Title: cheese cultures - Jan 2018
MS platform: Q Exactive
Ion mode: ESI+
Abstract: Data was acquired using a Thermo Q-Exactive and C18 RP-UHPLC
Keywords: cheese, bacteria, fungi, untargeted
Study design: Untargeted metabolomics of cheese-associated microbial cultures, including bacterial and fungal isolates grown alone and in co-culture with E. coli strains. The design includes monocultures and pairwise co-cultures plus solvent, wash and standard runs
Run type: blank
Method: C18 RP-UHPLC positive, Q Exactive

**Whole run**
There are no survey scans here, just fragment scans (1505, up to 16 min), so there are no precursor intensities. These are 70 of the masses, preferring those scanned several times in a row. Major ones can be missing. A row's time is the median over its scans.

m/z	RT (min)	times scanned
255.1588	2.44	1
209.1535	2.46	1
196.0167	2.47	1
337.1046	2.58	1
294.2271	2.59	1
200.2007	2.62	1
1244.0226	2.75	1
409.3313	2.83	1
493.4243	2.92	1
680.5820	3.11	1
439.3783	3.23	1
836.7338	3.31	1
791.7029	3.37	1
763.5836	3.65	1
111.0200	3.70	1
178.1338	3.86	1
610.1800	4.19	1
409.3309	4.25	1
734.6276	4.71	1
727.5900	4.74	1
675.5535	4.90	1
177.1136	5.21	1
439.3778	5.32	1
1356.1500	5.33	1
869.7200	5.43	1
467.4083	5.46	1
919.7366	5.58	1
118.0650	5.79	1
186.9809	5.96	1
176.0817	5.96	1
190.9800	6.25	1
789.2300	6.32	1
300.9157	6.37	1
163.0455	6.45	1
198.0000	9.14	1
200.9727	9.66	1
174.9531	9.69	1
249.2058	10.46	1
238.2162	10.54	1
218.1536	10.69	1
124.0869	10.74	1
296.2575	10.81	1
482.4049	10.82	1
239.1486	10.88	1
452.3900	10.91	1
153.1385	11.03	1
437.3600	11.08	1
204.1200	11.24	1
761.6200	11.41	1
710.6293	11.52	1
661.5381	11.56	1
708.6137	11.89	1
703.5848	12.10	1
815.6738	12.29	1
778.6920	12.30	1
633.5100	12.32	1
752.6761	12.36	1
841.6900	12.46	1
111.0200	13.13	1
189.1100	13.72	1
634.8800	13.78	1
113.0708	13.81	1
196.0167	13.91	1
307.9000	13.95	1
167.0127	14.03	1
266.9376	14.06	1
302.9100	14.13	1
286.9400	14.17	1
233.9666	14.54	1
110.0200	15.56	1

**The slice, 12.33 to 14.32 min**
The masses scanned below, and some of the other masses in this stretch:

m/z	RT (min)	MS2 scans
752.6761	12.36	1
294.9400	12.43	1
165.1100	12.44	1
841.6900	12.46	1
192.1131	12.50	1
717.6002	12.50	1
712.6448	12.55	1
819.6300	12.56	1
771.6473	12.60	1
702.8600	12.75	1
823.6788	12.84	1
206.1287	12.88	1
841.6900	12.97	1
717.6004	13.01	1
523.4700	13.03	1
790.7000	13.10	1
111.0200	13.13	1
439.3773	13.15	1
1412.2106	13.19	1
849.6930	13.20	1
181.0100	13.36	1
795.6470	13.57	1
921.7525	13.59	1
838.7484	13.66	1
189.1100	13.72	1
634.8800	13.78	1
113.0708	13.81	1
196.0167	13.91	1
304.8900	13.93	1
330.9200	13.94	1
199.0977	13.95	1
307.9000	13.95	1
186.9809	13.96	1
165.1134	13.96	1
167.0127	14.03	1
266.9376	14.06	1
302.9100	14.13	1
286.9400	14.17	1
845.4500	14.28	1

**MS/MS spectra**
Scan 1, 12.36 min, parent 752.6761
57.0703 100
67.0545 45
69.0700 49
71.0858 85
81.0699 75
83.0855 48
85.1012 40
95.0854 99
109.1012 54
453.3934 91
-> Lipid: TG 43:1 (C46H86O6, [M+NH4]+).
Peak formulas, by exact mass: 453.3934 = C28H53O4+; 109.1012 = C8H13+; 95.0854 = C7H11+; 85.1012 = C6H13+; 83.0855 = C6H11+; 81.0699 = C6H9+; 71.0858 = C5H11+; 69.0700 = C5H9+; 67.0545 = C5H7+; 57.0703 = C4H9+

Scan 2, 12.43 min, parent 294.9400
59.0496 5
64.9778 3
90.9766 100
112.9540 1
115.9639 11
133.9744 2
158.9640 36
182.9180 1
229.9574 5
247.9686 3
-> Likely salt cluster ion.

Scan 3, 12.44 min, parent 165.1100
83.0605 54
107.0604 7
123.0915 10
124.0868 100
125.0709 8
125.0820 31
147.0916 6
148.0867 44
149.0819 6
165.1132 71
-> Possibly a dimer of the ion at 83.0605. By mass alone: 83.0605 C4H7N2+.

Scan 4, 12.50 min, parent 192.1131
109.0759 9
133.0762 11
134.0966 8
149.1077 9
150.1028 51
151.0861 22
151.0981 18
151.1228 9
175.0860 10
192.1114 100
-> Mass differences fit NH3 to 175.0860, C2H2O to 150.1028, HNCO to 149.1077. By mass alone: 134.0966 C9H12N+, 133.0762 C8H9N2+, 109.0759 C6H9N2+.

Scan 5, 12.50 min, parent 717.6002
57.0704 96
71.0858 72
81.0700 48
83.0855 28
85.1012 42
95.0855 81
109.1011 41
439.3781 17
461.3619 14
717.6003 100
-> Likely formula C43H82O6 ([M+Na]+, ion C43H82NaO6+). Class: Glycerolipids.
Peak formulas, by exact mass: 717.6003 = C43H82NaO6+ precursor; 461.3619 = C27H50NaO4+; 109.1011 = C8H13+; 95.0855 = C7H11+; 85.1012 = C6H13+; 83.0855 = C6H11+; 81.0700 = C6H9+; 71.0858 = C5H11+; 57.0704 = C4H9+

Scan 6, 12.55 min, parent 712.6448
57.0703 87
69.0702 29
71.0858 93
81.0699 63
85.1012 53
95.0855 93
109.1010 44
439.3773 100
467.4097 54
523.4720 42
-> Elutes with scan 5, and the two masses fit one molecule, C43H82O6, as [M+Na]+ there and [M+NH4]+ here. [M+NH4]+ of TG 40:0, C43H82O6 (rule-based lipid annotation).
Peak formulas, by exact mass: 523.4720 = C33H63O4+; 467.4097 = C29H55O4+; 439.3773 = C27H51O4+; 109.1010 = C8H13+; 95.0855 = C7H11+; 85.1012 = C6H13+; 81.0699 = C6H9+; 71.0858 = C5H11+; 69.0702 = C5H9+; 57.0703 = C4H9+

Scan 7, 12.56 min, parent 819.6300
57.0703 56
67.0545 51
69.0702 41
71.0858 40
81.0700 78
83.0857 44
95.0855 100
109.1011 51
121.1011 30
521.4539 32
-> By mass alone: 121.1011 C9H13+, 109.1011 C8H13+, 95.0855 C7H11+, 83.0857 C6H11+, 81.0700 C6H9+, 71.0858 C5H11+, 69.0702 C5H9+, 67.0545 C5H7+, 57.0703 C4H9+.

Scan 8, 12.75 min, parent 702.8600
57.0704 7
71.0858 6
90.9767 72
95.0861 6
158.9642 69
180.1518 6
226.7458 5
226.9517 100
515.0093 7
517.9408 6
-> By mass alone: 95.0861 C7H11+, 71.0858 C5H11+, 57.0704 C4H9+.

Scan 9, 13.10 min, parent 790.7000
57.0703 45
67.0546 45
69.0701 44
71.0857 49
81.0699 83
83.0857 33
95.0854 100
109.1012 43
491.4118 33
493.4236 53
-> By mass alone: 109.1012 C8H13+, 95.0854 C7H11+, 83.0857 C6H11+, 81.0699 C6H9+, 71.0857 C5H11+, 69.0701 C5H9+, 67.0546 C5H7+, 57.0703 C4H9+.

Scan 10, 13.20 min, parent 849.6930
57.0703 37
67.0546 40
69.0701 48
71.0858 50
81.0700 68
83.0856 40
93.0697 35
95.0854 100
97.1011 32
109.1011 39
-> By mass alone: 109.1011 C8H13+, 97.1011 C7H13+, 95.0854 C7H11+, 93.0697 C7H9+, 83.0856 C6H11+, 81.0700 C6H9+, 71.0858 C5H11+, 69.0701 C5H9+, 67.0546 C5H7+, 57.0703 C4H9+.

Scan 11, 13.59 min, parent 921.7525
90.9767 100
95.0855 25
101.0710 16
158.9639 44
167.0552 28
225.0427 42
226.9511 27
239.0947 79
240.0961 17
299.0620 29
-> By mass alone: 101.0710 C4H9N2O+, 95.0855 C7H11+.

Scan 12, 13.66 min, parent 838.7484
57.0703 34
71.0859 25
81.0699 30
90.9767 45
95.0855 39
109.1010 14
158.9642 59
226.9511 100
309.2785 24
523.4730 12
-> By mass alone: 109.1010 C8H13+, 95.0855 C7H11+, 81.0699 C6H9+, 71.0859 C5H11+, 57.0703 C4H9+.

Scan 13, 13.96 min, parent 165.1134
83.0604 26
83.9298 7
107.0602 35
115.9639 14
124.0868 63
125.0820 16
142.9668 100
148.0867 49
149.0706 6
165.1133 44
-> Best ion formula, uncertain: C8H13N4+.
Peak formulas, by exact mass: 165.1133 = C8H13N4+ precursor; 148.0867 = C8H10N3+ loss of NH3; 125.0820 = C5H9N4+ loss of C3H4; 124.0868 = C6H10N3+ loss of C2H3N; 107.0602 = C6H7N2+ loss of C2H6N2; 83.0604 = C4H7N2+ loss of C4H6N2

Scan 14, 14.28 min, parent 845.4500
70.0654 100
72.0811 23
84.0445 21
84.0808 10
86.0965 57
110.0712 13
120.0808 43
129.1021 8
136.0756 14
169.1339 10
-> By mass alone: 169.1339 C9H17N2O+, 120.0808 C8H10N+, 86.0965 C5H12N+, 84.0808 C5H10N+, 84.0445 C4H6NO+, 72.0811 C4H10N+, 70.0654 C4H8N+. Possible markers: 120.0808 (phenylalanine immonium), 86.0965 (leucine or isoleucine immonium), 84.0445 (glutamate or glutamine fragment).

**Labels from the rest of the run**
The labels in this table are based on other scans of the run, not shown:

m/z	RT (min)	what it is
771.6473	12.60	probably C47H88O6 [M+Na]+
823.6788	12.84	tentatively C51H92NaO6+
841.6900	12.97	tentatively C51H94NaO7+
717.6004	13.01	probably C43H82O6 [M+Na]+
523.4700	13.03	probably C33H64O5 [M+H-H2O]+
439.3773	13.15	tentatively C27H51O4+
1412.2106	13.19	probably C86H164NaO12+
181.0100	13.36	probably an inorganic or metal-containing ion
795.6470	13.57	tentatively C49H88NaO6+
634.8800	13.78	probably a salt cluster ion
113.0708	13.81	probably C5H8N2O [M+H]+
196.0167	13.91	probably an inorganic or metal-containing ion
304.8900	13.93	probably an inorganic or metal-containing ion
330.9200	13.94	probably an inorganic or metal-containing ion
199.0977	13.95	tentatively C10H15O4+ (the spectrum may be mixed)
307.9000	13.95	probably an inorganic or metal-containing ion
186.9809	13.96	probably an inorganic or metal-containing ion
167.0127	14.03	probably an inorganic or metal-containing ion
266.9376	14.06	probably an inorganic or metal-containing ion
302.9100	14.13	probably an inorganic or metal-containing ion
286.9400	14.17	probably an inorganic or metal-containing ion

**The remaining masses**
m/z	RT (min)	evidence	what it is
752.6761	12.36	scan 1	TG 43:1, C46H86O6 [M+NH4]+
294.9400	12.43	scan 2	probably a salt cluster ion
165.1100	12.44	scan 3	no label
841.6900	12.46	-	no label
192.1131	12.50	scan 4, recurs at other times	no label (perhaps background, or a peak's tail)
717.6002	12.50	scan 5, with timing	probably [M+Na]+ of the molecule that gives 712.6448 (TG 40:0)
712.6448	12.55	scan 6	TG 40:0, C43H82O6 [M+NH4]+
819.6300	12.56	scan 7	no label
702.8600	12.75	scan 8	no label
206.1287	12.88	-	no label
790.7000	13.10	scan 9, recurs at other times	no label (perhaps background, or a peak's tail)
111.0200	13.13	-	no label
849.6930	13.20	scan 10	no label
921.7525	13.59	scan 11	no label
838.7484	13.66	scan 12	no label
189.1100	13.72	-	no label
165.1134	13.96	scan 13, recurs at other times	tentatively C8H13N4+ (perhaps background, or a peak's tail)
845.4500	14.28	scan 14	no label

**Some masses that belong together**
- At 12.55 min, 2 masses probably come from one molecule, TG 40:0 (C43H82O6): 712.6448 [M+NH4]+ and 717.6002 [M+Na]+.